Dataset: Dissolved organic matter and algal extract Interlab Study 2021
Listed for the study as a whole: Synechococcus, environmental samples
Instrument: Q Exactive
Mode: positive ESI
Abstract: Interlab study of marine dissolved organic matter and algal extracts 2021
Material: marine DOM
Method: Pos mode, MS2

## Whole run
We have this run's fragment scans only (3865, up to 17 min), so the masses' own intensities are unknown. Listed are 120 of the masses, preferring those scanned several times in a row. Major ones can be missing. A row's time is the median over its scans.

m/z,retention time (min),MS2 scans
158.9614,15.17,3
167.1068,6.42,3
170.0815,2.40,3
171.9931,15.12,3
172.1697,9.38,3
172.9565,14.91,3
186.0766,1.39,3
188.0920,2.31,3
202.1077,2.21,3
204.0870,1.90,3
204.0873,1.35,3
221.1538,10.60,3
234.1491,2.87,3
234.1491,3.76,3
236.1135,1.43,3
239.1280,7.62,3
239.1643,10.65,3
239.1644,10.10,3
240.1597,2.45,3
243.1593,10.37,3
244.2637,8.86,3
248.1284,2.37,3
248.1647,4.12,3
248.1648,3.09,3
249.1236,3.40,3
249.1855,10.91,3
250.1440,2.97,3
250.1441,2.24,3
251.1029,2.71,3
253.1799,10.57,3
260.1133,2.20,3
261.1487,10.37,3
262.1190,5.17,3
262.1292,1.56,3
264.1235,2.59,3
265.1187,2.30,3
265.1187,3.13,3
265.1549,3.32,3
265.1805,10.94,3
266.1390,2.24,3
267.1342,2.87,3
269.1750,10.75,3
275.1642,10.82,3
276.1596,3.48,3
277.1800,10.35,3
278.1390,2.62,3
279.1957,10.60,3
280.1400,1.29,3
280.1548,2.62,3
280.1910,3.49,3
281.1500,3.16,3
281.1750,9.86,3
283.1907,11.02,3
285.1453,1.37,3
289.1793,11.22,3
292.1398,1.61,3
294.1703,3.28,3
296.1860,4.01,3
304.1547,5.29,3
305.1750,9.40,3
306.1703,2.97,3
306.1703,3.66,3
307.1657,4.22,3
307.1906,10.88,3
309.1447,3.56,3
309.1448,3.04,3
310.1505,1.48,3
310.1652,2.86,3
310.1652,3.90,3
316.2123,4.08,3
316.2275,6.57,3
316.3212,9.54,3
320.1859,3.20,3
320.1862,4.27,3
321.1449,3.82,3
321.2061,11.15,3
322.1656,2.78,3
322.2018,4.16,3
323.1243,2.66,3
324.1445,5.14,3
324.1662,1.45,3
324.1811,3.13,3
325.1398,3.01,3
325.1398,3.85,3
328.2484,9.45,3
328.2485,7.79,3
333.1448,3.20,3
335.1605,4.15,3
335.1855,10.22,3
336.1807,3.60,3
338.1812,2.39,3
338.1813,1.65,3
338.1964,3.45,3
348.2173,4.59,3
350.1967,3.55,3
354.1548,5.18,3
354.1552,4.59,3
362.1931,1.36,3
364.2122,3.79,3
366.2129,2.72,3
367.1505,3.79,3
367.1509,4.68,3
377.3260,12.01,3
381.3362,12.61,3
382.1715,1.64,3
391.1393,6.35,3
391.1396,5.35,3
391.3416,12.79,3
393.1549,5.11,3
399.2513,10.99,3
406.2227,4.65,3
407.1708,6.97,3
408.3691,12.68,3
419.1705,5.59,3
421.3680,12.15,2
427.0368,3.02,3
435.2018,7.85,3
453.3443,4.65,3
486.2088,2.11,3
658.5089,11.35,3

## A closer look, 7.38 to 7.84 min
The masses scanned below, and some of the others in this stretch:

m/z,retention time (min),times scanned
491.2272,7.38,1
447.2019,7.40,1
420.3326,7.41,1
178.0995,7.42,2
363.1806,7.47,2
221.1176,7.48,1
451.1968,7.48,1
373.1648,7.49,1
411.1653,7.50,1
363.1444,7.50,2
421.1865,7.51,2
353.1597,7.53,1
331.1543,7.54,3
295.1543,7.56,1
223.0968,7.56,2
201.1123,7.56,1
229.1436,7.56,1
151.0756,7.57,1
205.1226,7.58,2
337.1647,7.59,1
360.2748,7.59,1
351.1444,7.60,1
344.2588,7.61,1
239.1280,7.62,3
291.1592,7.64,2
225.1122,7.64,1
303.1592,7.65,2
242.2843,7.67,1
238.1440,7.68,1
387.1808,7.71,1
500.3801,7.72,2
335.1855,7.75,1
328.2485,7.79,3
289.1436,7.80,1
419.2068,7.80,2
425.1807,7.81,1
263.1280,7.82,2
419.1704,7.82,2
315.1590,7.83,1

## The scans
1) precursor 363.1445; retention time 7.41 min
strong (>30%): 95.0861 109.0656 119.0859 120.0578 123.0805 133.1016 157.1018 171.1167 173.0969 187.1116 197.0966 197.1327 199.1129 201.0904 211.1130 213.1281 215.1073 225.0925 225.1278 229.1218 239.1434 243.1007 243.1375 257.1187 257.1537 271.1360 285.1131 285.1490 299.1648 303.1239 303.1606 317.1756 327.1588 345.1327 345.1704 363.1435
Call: Likely formula C19H22O7 ([M+H]+, ion C19H23O7+).
Possible structures for C19H22O7 [M+H]+ (probability):
  Nagilactone C, CC(C)c1oc(=O)cc2c1C(O)C1OC(=O)C3(C)C(O)C4OC4C2(C)C13 (0.14)
  CC1C(=O)OC2CC34C5OC(=O)C3(OC3OC(=O)C(C)C34C(C)C5C)C21 (0.04)
  not listed (0.82)
Peak assignments:
  363.1435 = C19H23O7+ precursor
  345.1327 = C19H21O6+ (loss of H2O)
  303.1239 = C17H19O5+ (loss of C2H4O2)
  285.1490 = C18H21O3+ (loss of CH2O4)
  285.1131 = C17H17O4+ (loss of C2H6O3)
  257.1537 = C17H21O2+ (loss of C2H2O5)
  257.1187 = C16H17O3+ (loss of C3H6O4)
  243.1375 = C16H19O2+ (loss of C3H4O5)
  239.1434 = C17H19O+ (loss of C2H4O6)
  225.1278 = C16H17O+ (loss of C3H6O6)
  225.0925 = C15H13O2+ (loss of C4H10O5)
  215.1073 = C14H15O2+ (loss of C5H8O5)
  213.1281 = C15H17O+ (loss of C4H6O6)
  211.1130 = C15H15O+ (loss of C4H8O6)
  199.1129 = C14H15O+ (loss of C5H8O6)
  197.1327 = C15H17+ (loss of C4H6O7)
  197.0966 = C14H13O+ (loss of C5H10O6)
  187.1116 = C13H15O+ (loss of C6H8O6)
  173.0969 = C12H13O+ (loss of C7H10O6)
  171.1167 = C13H15+ (loss of C6H8O7)
  157.1018 = C12H13+
  120.0578 = C8H8O+•
  119.0859 = C9H11+
  109.0656 = C7H9O+
  95.0861 = C7H11+

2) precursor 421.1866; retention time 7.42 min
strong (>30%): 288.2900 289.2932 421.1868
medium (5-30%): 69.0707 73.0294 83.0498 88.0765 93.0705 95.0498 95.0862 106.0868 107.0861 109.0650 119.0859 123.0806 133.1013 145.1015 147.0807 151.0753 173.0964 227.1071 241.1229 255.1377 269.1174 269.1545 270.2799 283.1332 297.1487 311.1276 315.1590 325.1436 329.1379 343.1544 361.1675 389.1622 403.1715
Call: Likely formula C22H28O8 ([M+H]+, ion C22H29O8+).
Peak assignments:
  421.1868 = C22H29O8+ precursor
  389.1622 = C21H25O7+ (loss of CH4O)
  361.1675 = C20H25O6+ (loss of C2H4O2)
  343.1544 = C20H23O5+ (loss of C2H6O3)
  329.1379 = C19H21O5+ (loss of C3H8O3)
  325.1436 = C20H21O4+
  315.1590 = C19H23O4+ (loss of C3H6O4)
  311.1276 = C19H19O4+
  297.1487 = C19H21O3+ (loss of C3H8O5)
  283.1332 = C18H19O3+ (loss of C4H10O5)
  269.1545 = C18H21O2+ (loss of C4H8O6)
  269.1174 = C17H17O3+ (loss of C5H12O5)
  255.1377 = C17H19O2+ (loss of C5H10O6)
  241.1229 = C16H17O2+ (loss of C6H12O6)
  227.1071 = C15H15O2+ (loss of C7H14O6)
  173.0964 = C12H13O+
  151.0753 = C9H11O2+
  147.0807 = C10H11O+
  145.1015 = C11H13+
  119.0859 = C9H11+
  109.0650 = C7H9O+
  107.0861 = C8H11+
  95.0862 = C7H11+
  95.0498 = C6H7O+
  93.0705 = C7H9+
  83.0498 = C5H7O+
  73.0294 = C3H5O2+
  69.0707 = C5H9+

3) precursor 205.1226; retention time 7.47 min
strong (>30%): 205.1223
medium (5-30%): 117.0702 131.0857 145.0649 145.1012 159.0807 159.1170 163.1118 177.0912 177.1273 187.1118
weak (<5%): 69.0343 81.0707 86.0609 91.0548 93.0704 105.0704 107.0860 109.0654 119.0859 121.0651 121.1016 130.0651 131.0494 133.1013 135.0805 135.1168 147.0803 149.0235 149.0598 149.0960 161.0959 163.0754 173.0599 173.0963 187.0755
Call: Composition C13H17O2+; not identified further.
Peak assignments:
  205.1223 = C13H17O2+ precursor
  187.1118 = C13H15O+ (loss of H2O)
  177.1273 = C12H17O+ (loss of CO)
  177.0912 = C11H13O2+ (loss of C2H4)
  173.0963 = C12H13O+ (loss of CH4O)
  163.1118 = C11H15O+ (loss of C2H2O)
  163.0754 = C10H11O2+ (loss of C3H6)
  161.0959 = C11H13O+ (loss of C2H4O)
  159.1170 = C12H15+ (loss of CH2O2)
  159.0807 = C11H11O+ (loss of C2H6O)
  149.0960 = C10H13O+ (loss of C3H4O)
  149.0598 = C9H9O2+ (loss of C4H8)
  147.0803 = C10H11O+ (loss of C3H6O)
  145.1012 = C11H13+ (loss of C2H4O2)
  145.0649 = C10H9O+ (loss of C3H8O)
  135.1168 = C10H15+ (loss of C3H2O2)
  135.0805 = C9H11O+ (loss of C4H6O)
  131.0857 = C10H11+ (loss of C3H6O2)
  131.0494 = C9H7O+ (loss of C4H10O)
  121.0651 = C8H9O+ (loss of C5H8O)
  119.0859 = C9H11+ (loss of C4H6O2)
  117.0702 = C9H9+ (loss of C4H8O2)
  109.0654 = C7H9O+ (loss of C6H8O)
  107.0860 = C8H11+ (loss of C5H6O2)
  105.0704 = C8H9+ (loss of C5H8O2)
  93.0704 = C7H9+ (loss of C6H8O2)
  91.0548 = C7H7+ (loss of C6H10O2)
  81.0707 = C6H9+ (loss of C7H8O2)
  69.0343 = C4H5O+ (loss of C9H12O)

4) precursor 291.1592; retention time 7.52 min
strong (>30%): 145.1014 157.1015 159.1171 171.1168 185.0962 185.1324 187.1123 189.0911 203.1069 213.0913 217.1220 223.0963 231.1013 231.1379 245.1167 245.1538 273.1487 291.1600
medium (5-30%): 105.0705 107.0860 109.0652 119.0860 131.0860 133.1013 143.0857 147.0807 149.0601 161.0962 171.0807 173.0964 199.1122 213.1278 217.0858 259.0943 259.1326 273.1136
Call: Composition C17H23O4+; not identified further.
Peak assignments:
  291.1600 = C17H23O4+ precursor
  273.1487 = C17H21O3+ (loss of H2O)
  259.1326 = C16H19O3+ (loss of CH4O)
  245.1538 = C16H21O2+ (loss of CH2O2)
  245.1167 = C15H17O3+ (loss of C2H6O)
  231.1379 = C15H19O2+ (loss of C2H4O2)
  231.1013 = C14H15O3+ (loss of C3H8O)
  223.0963 = C12H15O4+ (loss of C5H8)
  217.1220 = C14H17O2+ (loss of C3H6O2)
  217.0858 = C13H13O3+ (loss of C4H10O)
  213.1278 = C15H17O+ (loss of C2H6O3)
  213.0913 = C14H13O2+
  203.1069 = C13H15O2+ (loss of C4H8O2)
  199.1122 = C14H15O+ (loss of C3H8O3)
  189.0911 = C12H13O2+ (loss of C5H10O2)
  187.1123 = C13H15O+ (loss of C4H8O3)
  185.1324 = C14H17+ (loss of C3H6O4)
  185.0962 = C13H13O+ (loss of C4H10O3)
  173.0964 = C12H13O+ (loss of C5H10O3)
  171.1168 = C13H15+ (loss of C4H8O4)
  171.0807 = C12H11O+ (loss of C5H12O3)
  161.0962 = C11H13O+ (loss of C6H10O3)
  159.1171 = C12H15+ (loss of C5H8O4)
  157.1015 = C12H13+ (loss of C5H10O4)
  149.0601 = C9H9O2+ (loss of C8H14O2)
  147.0807 = C10H11O+ (loss of C7H12O3)
  145.1014 = C11H13+ (loss of C6H10O4)
  143.0857 = C11H11+ (loss of C6H12O4)
  131.0860 = C10H11+ (loss of C7H12O4)
  119.0860 = C9H11+ (loss of C8H12O4)
  109.0652 = C7H9O+ (loss of C10H14O3)
  107.0860 = C8H11+ (loss of C9H12O4)
  105.0705 = C8H9+ (loss of C9H14O4)

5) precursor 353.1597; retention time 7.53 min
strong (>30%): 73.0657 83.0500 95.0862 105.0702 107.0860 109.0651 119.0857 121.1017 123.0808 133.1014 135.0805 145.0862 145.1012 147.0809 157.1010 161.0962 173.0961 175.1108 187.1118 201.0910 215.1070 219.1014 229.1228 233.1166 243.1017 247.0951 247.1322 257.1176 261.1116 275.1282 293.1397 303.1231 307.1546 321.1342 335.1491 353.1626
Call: Likely formula C18H24O7 ([M+H]+, ion C18H25O7+).
Peak assignments:
  353.1626 = C18H25O7+ precursor
  335.1491 = C18H23O6+ (loss of H2O)
  321.1342 = C17H21O6+ (loss of CH4O)
  307.1546 = C17H23O5+ (loss of CH2O2)
  303.1231 = C17H19O5+
  293.1397 = C16H21O5+ (loss of C2H4O2)
  275.1282 = C16H19O4+ (loss of C2H6O3)
  261.1116 = C15H17O4+ (loss of C3H8O3)
  257.1176 = C16H17O3+
  243.1017 = C15H15O3+
  229.1228 = C15H17O2+ (loss of C3H8O5)
  219.1014 = C13H15O3+ (loss of C5H10O4)
  215.1070 = C14H15O2+ (loss of C4H10O5)
  201.0910 = C13H13O2+ (loss of C5H12O5)
  187.1118 = C13H15O+ (loss of C5H10O6)
  173.0961 = C12H13O+ (loss of C6H12O6)
  161.0962 = C11H13O+ (loss of C7H12O6)
  157.1010 = C12H13+ (loss of C6H12O7)
  147.0809 = C10H11O+
  145.1012 = C11H13+
  145.0862 = C7H13O3+
  135.0805 = C9H11O+
  119.0857 = C9H11+
  109.0651 = C7H9O+
  107.0860 = C8H11+
  105.0702 = C8H9+
  95.0862 = C7H11+
  83.0500 = C5H7O+
  73.0657 = C4H9O+

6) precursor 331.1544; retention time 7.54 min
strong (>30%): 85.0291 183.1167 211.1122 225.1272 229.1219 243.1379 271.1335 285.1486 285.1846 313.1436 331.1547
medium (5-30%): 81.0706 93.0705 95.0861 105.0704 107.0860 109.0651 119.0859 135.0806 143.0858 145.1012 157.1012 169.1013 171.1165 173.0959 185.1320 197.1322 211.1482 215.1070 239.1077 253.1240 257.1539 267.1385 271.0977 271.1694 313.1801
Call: Composition C19H23O5+; not identified further.
Peak assignments:
  331.1547 = C19H23O5+ precursor
  313.1436 = C19H21O4+ (loss of H2O)
  285.1486 = C18H21O3+ (loss of CH2O2)
  271.1335 = C17H19O3+ (loss of C2H4O2)
  271.0977 = C16H15O4+ (loss of C3H8O)
  267.1385 = C18H19O2+ (loss of CH2O2 + H2O)
  257.1539 = C17H21O2+ (loss of C2H2O3)
  253.1240 = C17H17O2+ (loss of C2H6O3)
  243.1379 = C16H19O2+ (loss of C3H4O3)
  239.1077 = C16H15O2+ (loss of C3H8O3)
  229.1219 = C15H17O2+ (loss of C4H6O3)
  225.1272 = C16H17O+ (loss of C3H6O4)
  215.1070 = C14H15O2+ (loss of C5H8O3)
  211.1482 = C16H19+ (loss of C3H4O5)
  211.1122 = C15H15O+ (loss of C4H8O4)
  197.1322 = C15H17+ (loss of C4H6O5)
  183.1167 = C14H15+ (loss of C5H8O5)
  173.0959 = C12H13O+ (loss of C7H10O4)
  171.1165 = C13H15+ (loss of C6H8O5)
  169.1013 = C13H13+ (loss of C6H10O5)
  157.1012 = C12H13+ (loss of C7H10O5)
  145.1012 = C11H13+ (loss of C8H10O5)
  143.0858 = C11H11+ (loss of C8H12O5)
  135.0806 = C9H11O+ (loss of C10H12O4)
  119.0859 = C9H11+
  109.0651 = C7H9O+
  107.0860 = C8H11+
  105.0704 = C8H9+
  95.0861 = C7H11+
  93.0705 = C7H9+
  85.0291 = C4H5O2+
  81.0706 = C6H9+

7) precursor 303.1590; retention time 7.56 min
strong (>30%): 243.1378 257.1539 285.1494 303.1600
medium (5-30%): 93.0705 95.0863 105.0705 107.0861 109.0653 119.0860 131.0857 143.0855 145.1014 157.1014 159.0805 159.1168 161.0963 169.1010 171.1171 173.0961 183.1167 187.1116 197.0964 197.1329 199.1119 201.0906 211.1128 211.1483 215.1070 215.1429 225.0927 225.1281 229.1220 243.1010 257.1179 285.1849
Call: Composition C18H23O4+; not identified further.
Peak assignments:
  303.1600 = C18H23O4+ precursor
  285.1494 = C18H21O3+ (loss of H2O)
  257.1539 = C17H21O2+ (loss of CH2O2)
  257.1179 = C16H17O3+ (loss of C2H6O)
  243.1378 = C16H19O2+ (loss of C2H4O2)
  229.1220 = C15H17O2+ (loss of C3H6O2)
  225.1281 = C16H17O+ (loss of C2H6O3)
  225.0927 = C15H13O2+
  215.1429 = C15H19O+ (loss of C3H4O3)
  215.1070 = C14H15O2+ (loss of C4H8O2)
  211.1483 = C16H19+ (loss of C2H4O4)
  211.1128 = C15H15O+ (loss of C3H8O3)
  201.0906 = C13H13O2+ (loss of C5H10O2)
  199.1119 = C14H15O+ (loss of C4H8O3)
  197.1329 = C15H17+ (loss of C3H6O4)
  197.0964 = C14H13O+ (loss of C4H10O3)
  187.1116 = C13H15O+ (loss of C5H8O3)
  183.1167 = C14H15+ (loss of C4H8O4)
  173.0961 = C12H13O+ (loss of C6H10O3)
  171.1171 = C13H15+ (loss of C5H8O4)
  169.1010 = C13H13+ (loss of C5H10O4)
  161.0963 = C11H13O+ (loss of C7H10O3)
  159.1168 = C12H15+ (loss of C6H8O4)
  159.0805 = C11H11O+ (loss of C7H12O3)
  157.1014 = C12H13+ (loss of C6H10O4)
  145.1014 = C11H13+ (loss of C7H10O4)
  143.0855 = C11H11+ (loss of C7H12O4)
  131.0857 = C10H11+ (loss of C8H12O4)
  119.0860 = C9H11+ (loss of C9H12O4)
  109.0653 = C7H9O+ (loss of C11H14O3)
  107.0861 = C8H11+ (loss of C10H12O4)
  105.0705 = C8H9+ (loss of C10H14O4)
  95.0863 = C7H11+
  93.0705 = C7H9+

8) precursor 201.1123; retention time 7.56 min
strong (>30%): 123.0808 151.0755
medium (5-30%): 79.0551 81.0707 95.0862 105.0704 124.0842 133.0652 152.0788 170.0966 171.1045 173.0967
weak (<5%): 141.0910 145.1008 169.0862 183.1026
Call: Composition C10H17O4+; not identified further.
Peak assignments:
  183.1026 = C10H15O3+ (loss of H2O)
  169.0862 = C9H13O3+ (loss of CH4O)
  151.0755 = C9H11O2+
  141.0910 = C8H13O2+ (loss of C2H4O2)
  133.0652 = C9H9O+
  105.0704 = C8H9+
  95.0862 = C7H11+ (loss of C3H6O4)
  81.0707 = C6H9+ (loss of C4H8O4)
  79.0551 = C6H7+ (loss of C4H10O4)

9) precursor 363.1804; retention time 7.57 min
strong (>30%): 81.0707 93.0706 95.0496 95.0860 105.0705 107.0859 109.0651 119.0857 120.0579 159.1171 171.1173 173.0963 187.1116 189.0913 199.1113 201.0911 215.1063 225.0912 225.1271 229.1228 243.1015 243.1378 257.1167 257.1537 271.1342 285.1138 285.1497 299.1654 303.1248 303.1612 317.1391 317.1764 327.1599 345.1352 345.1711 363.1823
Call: Likely formula C20H26O6 ([M+H]+, ion C20H27O6+).
Peak assignments:
  363.1823 = C20H27O6+ precursor
  345.1711 = C20H25O5+ (loss of H2O)
  327.1599 = C20H23O4+ (loss of 2 H2O)
  317.1764 = C19H25O4+ (loss of CH2O2)
  317.1391 = C18H21O5+ (loss of C2H6O)
  303.1612 = C18H23O4+ (loss of C2H4O2)
  303.1248 = C17H19O5+ (loss of C3H8O)
  299.1654 = C19H23O3+ (loss of CH2O2 + H2O)
  285.1497 = C18H21O3+ (loss of C2H6O3)
  285.1138 = C17H17O4+
  271.1342 = C17H19O3+ (loss of C3H8O3)
  257.1537 = C17H21O2+ (loss of C3H6O4)
  257.1167 = C16H17O3+ (loss of C4H10O3)
  243.1378 = C16H19O2+ (loss of C4H8O4)
  243.1015 = C15H15O3+ (loss of C5H12O3)
  229.1228 = C15H17O2+ (loss of C5H10O4)
  225.1271 = C16H17O+ (loss of C4H10O5)
  215.1063 = C14H15O2+ (loss of C6H12O4)
  201.0911 = C13H13O2+ (loss of C7H14O4)
  189.0913 = C12H13O2+ (loss of C8H14O4)
  187.1116 = C13H15O+ (loss of C7H12O5)
  173.0963 = C12H13O+ (loss of C8H14O5)
  171.1173 = C13H15+ (loss of C7H12O6)
  159.1171 = C12H15+
  120.0579 = C8H8O+•
  119.0857 = C9H11+
  109.0651 = C7H9O+
  107.0859 = C8H11+
  105.0705 = C8H9+
  95.0860 = C7H11+
  95.0496 = C6H7O+
  93.0706 = C7H9+
  81.0707 = C6H9+

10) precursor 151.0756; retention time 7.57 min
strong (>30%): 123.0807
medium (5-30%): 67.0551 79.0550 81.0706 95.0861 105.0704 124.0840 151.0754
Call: Composition C9H11O2+; not identified further.
Peak assignments:
  151.0754 = C9H11O2+ precursor
  105.0704 = C8H9+ (loss of CH2O2)
  95.0861 = C7H11+ (loss of C2O2)
  81.0706 = C6H9+ (loss of C3H2O2)
  79.0550 = C6H7+ (loss of C3H4O2)
  67.0551 = C5H7+ (loss of C4H4O2)

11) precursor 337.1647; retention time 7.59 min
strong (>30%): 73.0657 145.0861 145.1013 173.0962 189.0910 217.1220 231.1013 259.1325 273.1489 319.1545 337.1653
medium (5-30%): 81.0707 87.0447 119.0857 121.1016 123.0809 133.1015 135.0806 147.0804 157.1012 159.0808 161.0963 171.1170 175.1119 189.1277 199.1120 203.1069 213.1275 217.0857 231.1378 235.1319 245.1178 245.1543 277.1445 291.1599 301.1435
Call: Likely formula C18H24O6 ([M+H]+, ion C18H25O6+).
Peak assignments:
  337.1653 = C18H25O6+ precursor
  319.1545 = C18H23O5+ (loss of H2O)
  301.1435 = C18H21O4+ (loss of 2 H2O)
  291.1599 = C17H23O4+ (loss of CH2O2)
  277.1445 = C16H21O4+ (loss of C2H4O2)
  273.1489 = C17H21O3+ (loss of CH2O2 + H2O)
  259.1325 = C16H19O3+ (loss of C2H6O3)
  245.1543 = C16H21O2+ (loss of C2H4O4)
  245.1178 = C15H17O3+ (loss of C3H8O3)
  231.1378 = C15H19O2+ (loss of C3H6O4)
  231.1013 = C14H15O3+ (loss of C4H10O3)
  217.1220 = C14H17O2+ (loss of C4H8O4)
  217.0857 = C13H13O3+ (loss of C5H12O3)
  213.1275 = C15H17O+ (loss of C3H8O5)
  203.1069 = C13H15O2+ (loss of C5H10O4)
  199.1120 = C14H15O+ (loss of C4H10O5)
  189.1277 = C13H17O+ (loss of C5H8O5)
  189.0910 = C12H13O2+ (loss of C6H12O4)
  175.1119 = C12H15O+ (loss of C6H10O5)
  173.0962 = C12H13O+ (loss of C6H12O5)
  171.1170 = C13H15+ (loss of C5H10O6)
  161.0963 = C11H13O+ (loss of C7H12O5)
  159.0808 = C11H11O+ (loss of C7H14O5)
  157.1012 = C12H13+ (loss of C6H12O6)
  147.0804 = C10H11O+ (loss of C8H14O5)
  145.1013 = C11H13+ (loss of C7H12O6)
  145.0861 = C7H13O3+ (loss of C11H12O3)
  135.0806 = C9H11O+
  119.0857 = C9H11+
  87.0447 = C4H7O2+
  81.0707 = C6H9+
  73.0657 = C4H9O+

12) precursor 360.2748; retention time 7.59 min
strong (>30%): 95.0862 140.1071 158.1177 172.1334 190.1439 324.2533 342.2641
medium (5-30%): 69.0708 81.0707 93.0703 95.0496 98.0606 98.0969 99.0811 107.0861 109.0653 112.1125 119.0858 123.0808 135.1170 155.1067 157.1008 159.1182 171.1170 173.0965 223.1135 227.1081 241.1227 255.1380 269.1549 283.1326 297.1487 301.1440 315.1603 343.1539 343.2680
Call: Likely formula C19H37NO5 ([M+H]+, ion C19H38NO5+).
Peak assignments:
  342.2641 = C19H36NO4+ (loss of H2O)
  324.2533 = C19H34NO3+ (loss of 2 H2O)
  190.1439 = C9H20NO3+ (loss of C10H18O2)
  173.0965 = C12H13O+
  172.1334 = C9H18NO2+ (loss of C10H20O3)
  171.1170 = C13H15+
  158.1177 = C8H16NO2+
  157.1008 = C12H13+
  155.1067 = C9H15O2+
  140.1071 = C8H14NO+
  135.1170 = C10H15+
  119.0858 = C9H11+
  112.1125 = C7H14N+
  109.0653 = C7H9O+
  107.0861 = C8H11+
  99.0811 = C6H11O+
  98.0969 = C6H12N+
  98.0606 = C5H8NO+
  95.0862 = C7H11+
  95.0496 = C6H7O+
  93.0703 = C7H9+
  81.0707 = C6H9+
  69.0708 = C5H9+

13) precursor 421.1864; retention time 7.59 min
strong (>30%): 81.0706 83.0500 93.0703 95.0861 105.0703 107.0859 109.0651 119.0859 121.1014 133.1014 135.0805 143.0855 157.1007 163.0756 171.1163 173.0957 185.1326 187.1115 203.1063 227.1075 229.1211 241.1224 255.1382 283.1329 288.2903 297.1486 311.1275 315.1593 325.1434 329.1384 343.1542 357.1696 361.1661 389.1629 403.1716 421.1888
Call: Likely formula C22H28O8 ([M+H]+, ion C22H29O8+).
Peak assignments:
  421.1888 = C22H29O8+ precursor
  389.1629 = C21H25O7+ (loss of CH4O)
  361.1661 = C20H25O6+ (loss of C2H4O2)
  357.1696 = C21H25O5+ (loss of CH2O2 + H2O)
  343.1542 = C20H23O5+ (loss of C2H6O3)
  329.1384 = C19H21O5+ (loss of C3H8O3)
  325.1434 = C20H21O4+
  315.1593 = C19H23O4+ (loss of C3H6O4)
  311.1275 = C19H19O4+
  297.1486 = C19H21O3+ (loss of C3H8O5)
  283.1329 = C18H19O3+ (loss of C4H10O5)
  255.1382 = C17H19O2+ (loss of C5H10O6)
  241.1224 = C16H17O2+ (loss of C6H12O6)
  227.1075 = C15H15O2+ (loss of C7H14O6)
  203.1063 = C13H15O2+
  187.1115 = C13H15O+
  185.1326 = C14H17+
  173.0957 = C12H13O+
  163.0756 = C10H11O2+
  143.0855 = C11H11+
  135.0805 = C9H11O+
  119.0859 = C9H11+
  109.0651 = C7H9O+
  107.0859 = C8H11+
  105.0703 = C8H9+
  95.0861 = C7H11+
  93.0703 = C7H9+
  83.0500 = C5H7O+
  81.0706 = C6H9+

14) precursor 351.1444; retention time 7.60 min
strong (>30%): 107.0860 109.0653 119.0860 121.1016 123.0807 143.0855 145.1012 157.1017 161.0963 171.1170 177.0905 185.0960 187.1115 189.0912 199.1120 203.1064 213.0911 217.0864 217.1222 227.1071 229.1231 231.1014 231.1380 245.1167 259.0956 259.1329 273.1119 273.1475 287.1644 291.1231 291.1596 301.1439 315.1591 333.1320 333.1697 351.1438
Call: Composition C18H23O7+; not identified further.
Peak assignments:
  351.1438 = C18H23O7+ precursor
  291.1231 = C16H19O5+ (loss of C2H4O2)
  273.1119 = C16H17O4+ (loss of C2H6O3)
  259.1329 = C16H19O3+ (loss of C2H4O4)
  231.1380 = C15H19O2+ (loss of C3H4O5)
  231.1014 = C14H15O3+ (loss of C4H8O4)
  229.1231 = C15H17O2+ (loss of C3H6O5)
  227.1071 = C15H15O2+ (loss of C3H8O5)
  217.1222 = C14H17O2+ (loss of C4H6O5)
  217.0864 = C13H13O3+ (loss of C5H10O4)
  213.0911 = C14H13O2+ (loss of C4H10O5)
  203.1064 = C13H15O2+ (loss of C5H8O5)
  199.1120 = C14H15O+ (loss of C4H8O6)
  189.0912 = C12H13O2+ (loss of C6H10O5)
  187.1115 = C13H15O+ (loss of C5H8O6)
  185.0960 = C13H13O+ (loss of C5H10O6)
  171.1170 = C13H15+ (loss of C5H8O7)
  161.0963 = C11H13O+ (loss of C7H10O6)
  157.1017 = C12H13+ (loss of C6H10O7)
  145.1012 = C11H13+
  143.0855 = C11H11+
  119.0860 = C9H11+
  109.0653 = C7H9O+
  107.0860 = C8H11+

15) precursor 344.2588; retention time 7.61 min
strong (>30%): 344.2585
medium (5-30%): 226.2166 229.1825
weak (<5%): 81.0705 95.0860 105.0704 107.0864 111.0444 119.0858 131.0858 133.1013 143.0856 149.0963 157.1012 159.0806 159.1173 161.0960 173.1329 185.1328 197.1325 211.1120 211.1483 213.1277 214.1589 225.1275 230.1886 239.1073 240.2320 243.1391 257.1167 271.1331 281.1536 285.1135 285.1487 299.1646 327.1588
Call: Composition C22H34NO2+; not identified further.
Peak assignments:
  344.2585 = C22H34NO2+ precursor
  243.1391 = C16H19O2+ (loss of C6H15N)
  240.2320 = C15H30NO+ (loss of C7H4O)
  229.1825 = C16H23N+•
  226.2166 = C14H28NO+ (loss of C8H6O)
  214.1589 = C15H20N+ (loss of C7H14O2)
  213.1277 = C15H17O+ (loss of C7H17NO)
  211.1483 = C16H19+ (loss of C6H15NO2)
  197.1325 = C15H17+ (loss of C7H17NO2)
  185.1328 = C14H17+ (loss of C8H17NO2)
  173.1329 = C13H17+ (loss of C9H17NO2)
  161.0960 = C11H13O+ (loss of C11H21NO)
  159.1173 = C12H15+ (loss of C10H19NO2)
  159.0806 = C11H11O+ (loss of C11H23NO)
  157.1012 = C12H13+ (loss of C10H21NO2)
  149.0963 = C10H13O+ (loss of C12H21NO)
  143.0856 = C11H11+
  131.0858 = C10H11+
  119.0858 = C9H11+
  111.0444 = C6H7O2+
  107.0864 = C8H11+
  105.0704 = C8H9+
  95.0860 = C7H11+
  81.0705 = C6H9+

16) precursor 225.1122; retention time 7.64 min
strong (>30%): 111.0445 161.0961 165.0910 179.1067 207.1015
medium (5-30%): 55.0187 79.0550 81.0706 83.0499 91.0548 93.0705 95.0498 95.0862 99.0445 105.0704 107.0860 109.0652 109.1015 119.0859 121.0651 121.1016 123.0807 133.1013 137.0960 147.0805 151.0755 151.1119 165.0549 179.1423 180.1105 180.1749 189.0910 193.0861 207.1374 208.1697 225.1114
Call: Likely formula C12H16O4 ([M+H]+, ion C12H17O4+).
Peak assignments:
  225.1114 = C12H17O4+ precursor
  207.1015 = C12H15O3+ (loss of H2O)
  193.0861 = C11H13O3+ (loss of CH4O)
  189.0910 = C12H13O2+ (loss of 2 H2O)
  179.1067 = C11H15O2+ (loss of CH2O2)
  165.0910 = C10H13O2+ (loss of C2H4O2)
  165.0549 = C9H9O3+ (loss of C3H8O)
  161.0961 = C11H13O+ (loss of CH2O2 + H2O)
  151.1119 = C10H15O+ (loss of C2H2O3)
  151.0755 = C9H11O2+ (loss of C3H6O2)
  147.0805 = C10H11O+ (loss of C2H6O3)
  137.0960 = C9H13O+ (loss of C3H4O3)
  121.0651 = C8H9O+ (loss of C4H8O3)
  119.0859 = C9H11+ (loss of C3H6O4)
  111.0445 = C6H7O2+ (loss of C6H10O2)
  109.1015 = C8H13+ (loss of C4H4O4)
  109.0652 = C7H9O+ (loss of C5H8O3)
  107.0860 = C8H11+ (loss of C4H6O4)
  105.0704 = C8H9+ (loss of C4H8O4)
  99.0445 = C5H7O2+ (loss of C7H10O2)
  95.0862 = C7H11+ (loss of C5H6O4)
  95.0498 = C6H7O+ (loss of C6H10O3)
  93.0705 = C7H9+ (loss of C5H8O4)
  91.0548 = C7H7+ (loss of C5H10O4)
  83.0499 = C5H7O+ (loss of C7H10O3)
  81.0706 = C6H9+ (loss of C6H8O4)
  79.0550 = C6H7+ (loss of C6H10O4)
  55.0187 = C3H3O+ (loss of C9H14O3)

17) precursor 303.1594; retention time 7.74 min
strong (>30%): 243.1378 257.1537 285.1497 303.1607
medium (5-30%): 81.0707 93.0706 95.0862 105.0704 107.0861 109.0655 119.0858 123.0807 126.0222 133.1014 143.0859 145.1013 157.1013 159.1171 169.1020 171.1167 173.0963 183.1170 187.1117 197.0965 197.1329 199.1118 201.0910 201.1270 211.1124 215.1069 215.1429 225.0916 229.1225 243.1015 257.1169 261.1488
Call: Composition C18H23O4+; not identified further.
Peak assignments:
  303.1607 = C18H23O4+ precursor
  285.1497 = C18H21O3+ (loss of H2O)
  261.1488 = C16H21O3+ (loss of C2H2O)
  257.1537 = C17H21O2+ (loss of CH2O2)
  257.1169 = C16H17O3+ (loss of C2H6O)
  243.1378 = C16H19O2+ (loss of C2H4O2)
  243.1015 = C15H15O3+ (loss of C3H8O)
  229.1225 = C15H17O2+ (loss of C3H6O2)
  225.0916 = C15H13O2+
  215.1429 = C15H19O+ (loss of C3H4O3)
  215.1069 = C14H15O2+ (loss of C4H8O2)
  211.1124 = C15H15O+ (loss of C3H8O3)
  201.1270 = C14H17O+ (loss of C4H6O3)
  201.0910 = C13H13O2+ (loss of C5H10O2)
  199.1118 = C14H15O+ (loss of C4H8O3)
  197.1329 = C15H17+ (loss of C3H6O4)
  197.0965 = C14H13O+ (loss of C4H10O3)
  187.1117 = C13H15O+ (loss of C5H8O3)
  183.1170 = C14H15+ (loss of C4H8O4)
  173.0963 = C12H13O+ (loss of C6H10O3)
  171.1167 = C13H15+ (loss of C5H8O4)
  169.1020 = C13H13+ (loss of C5H10O4)
  159.1171 = C12H15+ (loss of C6H8O4)
  157.1013 = C12H13+ (loss of C6H10O4)
  145.1013 = C11H13+ (loss of C7H10O4)
  143.0859 = C11H11+ (loss of C7H12O4)
  119.0858 = C9H11+ (loss of C9H12O4)
  109.0655 = C7H9O+ (loss of C11H14O3)
  107.0861 = C8H11+ (loss of C10H12O4)
  105.0704 = C8H9+ (loss of C10H14O4)
  95.0862 = C7H11+
  93.0706 = C7H9+
  81.0707 = C6H9+

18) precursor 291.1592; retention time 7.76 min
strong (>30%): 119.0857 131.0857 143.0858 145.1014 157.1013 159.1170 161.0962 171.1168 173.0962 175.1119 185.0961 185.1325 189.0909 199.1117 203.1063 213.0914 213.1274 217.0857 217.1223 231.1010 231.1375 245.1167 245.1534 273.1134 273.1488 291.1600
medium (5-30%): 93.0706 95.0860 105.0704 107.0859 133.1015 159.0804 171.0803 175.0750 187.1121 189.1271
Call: Composition C17H23O4+; not identified further.
Peak assignments:
  291.1600 = C17H23O4+ precursor
  273.1488 = C17H21O3+ (loss of H2O)
  245.1534 = C16H21O2+ (loss of CH2O2)
  231.1375 = C15H19O2+ (loss of C2H4O2)
  217.1223 = C14H17O2+ (loss of C3H6O2)
  217.0857 = C13H13O3+ (loss of C4H10O)
  213.1274 = C15H17O+ (loss of C2H6O3)
  213.0914 = C14H13O2+
  203.1063 = C13H15O2+ (loss of C4H8O2)
  199.1117 = C14H15O+ (loss of C3H8O3)
  189.1271 = C13H17O+ (loss of C4H6O3)
  189.0909 = C12H13O2+ (loss of C5H10O2)
  187.1121 = C13H15O+ (loss of C4H8O3)
  185.1325 = C14H17+ (loss of C3H6O4)
  185.0961 = C13H13O+ (loss of C4H10O3)
  175.1119 = C12H15O+ (loss of C5H8O3)
  175.0750 = C11H11O2+ (loss of C6H12O2)
  173.0962 = C12H13O+ (loss of C5H10O3)
  171.1168 = C13H15+ (loss of C4H8O4)
  171.0803 = C12H11O+ (loss of C5H12O3)
  161.0962 = C11H13O+ (loss of C6H10O3)
  159.1170 = C12H15+ (loss of C5H8O4)
  159.0804 = C11H11O+ (loss of C6H12O3)
  157.1013 = C12H13+ (loss of C5H10O4)
  145.1014 = C11H13+ (loss of C6H10O4)
  143.0858 = C11H11+ (loss of C6H12O4)
  131.0857 = C10H11+ (loss of C7H12O4)
  119.0857 = C9H11+ (loss of C8H12O4)
  107.0859 = C8H11+ (loss of C9H12O4)
  105.0704 = C8H9+ (loss of C9H14O4)
  95.0860 = C7H11+ (loss of C10H12O4)
  93.0706 = C7H9+ (loss of C10H14O4)

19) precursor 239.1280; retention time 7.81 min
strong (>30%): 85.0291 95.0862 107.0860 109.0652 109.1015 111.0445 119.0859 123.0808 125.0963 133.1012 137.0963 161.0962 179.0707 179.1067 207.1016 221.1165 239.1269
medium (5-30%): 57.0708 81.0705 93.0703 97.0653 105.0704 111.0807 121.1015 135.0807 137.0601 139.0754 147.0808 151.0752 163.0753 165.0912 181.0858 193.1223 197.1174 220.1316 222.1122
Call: Composition C13H19O4+; not identified further.
Peak assignments:
  239.1269 = C13H19O4+ precursor
  207.1016 = C12H15O3+ (loss of CH4O)
  197.1174 = C11H17O3+ (loss of C2H2O)
  193.1223 = C12H17O2+ (loss of CH2O2)
  181.0858 = C10H13O3+ (loss of C3H6O)
  179.1067 = C11H15O2+ (loss of C2H4O2)
  179.0707 = C10H11O3+ (loss of C3H8O)
  165.0912 = C10H13O2+ (loss of C3H6O2)
  163.0753 = C10H11O2+ (loss of C3H8O2)
  161.0962 = C11H13O+ (loss of C2H6O3)
  151.0752 = C9H11O2+ (loss of C4H8O2)
  147.0808 = C10H11O+ (loss of C3H8O3)
  139.0754 = C8H11O2+ (loss of C5H8O2)
  137.0963 = C9H13O+ (loss of C4H6O3)
  137.0601 = C8H9O2+ (loss of C5H10O2)
  135.0807 = C9H11O+ (loss of C4H8O3)
  125.0963 = C8H13O+ (loss of C5H6O3)
  119.0859 = C9H11+ (loss of C4H8O4)
  111.0807 = C7H11O+ (loss of C6H8O3)
  111.0445 = C6H7O2+ (loss of C7H12O2)
  109.1015 = C8H13+ (loss of C5H6O4)
  109.0652 = C7H9O+ (loss of C6H10O3)
  107.0860 = C8H11+ (loss of C5H8O4)
  105.0704 = C8H9+ (loss of C5H10O4)
  97.0653 = C6H9O+ (loss of C7H10O3)
  95.0862 = C7H11+ (loss of C6H8O4)
  93.0703 = C7H9+ (loss of C6H10O4)
  85.0291 = C4H5O2+ (loss of C9H14O2)
  81.0705 = C6H9+ (loss of C7H10O4)
  57.0708 = C4H9+ (loss of C9H10O4)

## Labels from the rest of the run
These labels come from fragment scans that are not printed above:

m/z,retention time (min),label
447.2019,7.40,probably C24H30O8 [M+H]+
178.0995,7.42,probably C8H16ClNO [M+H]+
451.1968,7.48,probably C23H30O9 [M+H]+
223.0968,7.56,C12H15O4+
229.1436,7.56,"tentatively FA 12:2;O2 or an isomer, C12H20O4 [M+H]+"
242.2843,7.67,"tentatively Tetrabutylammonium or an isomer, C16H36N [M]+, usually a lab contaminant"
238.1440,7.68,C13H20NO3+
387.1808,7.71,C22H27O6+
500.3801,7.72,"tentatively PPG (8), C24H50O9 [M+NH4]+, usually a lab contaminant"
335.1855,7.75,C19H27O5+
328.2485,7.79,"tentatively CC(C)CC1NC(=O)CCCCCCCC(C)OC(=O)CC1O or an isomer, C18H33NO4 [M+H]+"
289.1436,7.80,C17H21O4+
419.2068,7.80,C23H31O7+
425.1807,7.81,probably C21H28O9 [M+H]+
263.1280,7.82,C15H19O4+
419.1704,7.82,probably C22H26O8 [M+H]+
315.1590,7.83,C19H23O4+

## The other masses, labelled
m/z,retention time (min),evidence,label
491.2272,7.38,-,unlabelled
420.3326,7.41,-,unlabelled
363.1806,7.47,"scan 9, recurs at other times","probably C20H26O6 [M+H]+ (perhaps background, or a peak's tail)"
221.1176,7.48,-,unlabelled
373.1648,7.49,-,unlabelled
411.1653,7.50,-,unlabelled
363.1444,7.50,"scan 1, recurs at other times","probably C19H22O7 [M+H]+ (perhaps background, or a peak's tail)"
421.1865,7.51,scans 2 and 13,probably C22H28O8 [M+H]+
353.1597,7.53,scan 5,probably C18H24O7 [M+H]+
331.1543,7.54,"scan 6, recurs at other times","C19H23O5+ (perhaps background, or a peak's tail)"
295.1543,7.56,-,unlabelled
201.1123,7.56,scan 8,C10H17O4+
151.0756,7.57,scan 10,C9H11O2+
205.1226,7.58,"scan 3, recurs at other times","C13H17O2+ (perhaps background, or a peak's tail)"
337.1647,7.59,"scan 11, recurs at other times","probably C18H24O6 [M+H]+ (perhaps background, or a peak's tail)"
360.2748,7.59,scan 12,probably C19H37NO5 [M+H]+
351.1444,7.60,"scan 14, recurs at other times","C18H23O7+ (perhaps background, or a peak's tail)"
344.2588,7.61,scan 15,C22H34NO2+
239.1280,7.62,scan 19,C13H19O4+
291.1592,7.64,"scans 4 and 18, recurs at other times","C17H23O4+ (perhaps background, or a peak's tail)"
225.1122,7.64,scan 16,probably C12H16O4 [M+H]+
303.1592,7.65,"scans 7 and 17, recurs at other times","C18H23O4+ (perhaps background, or a peak's tail)"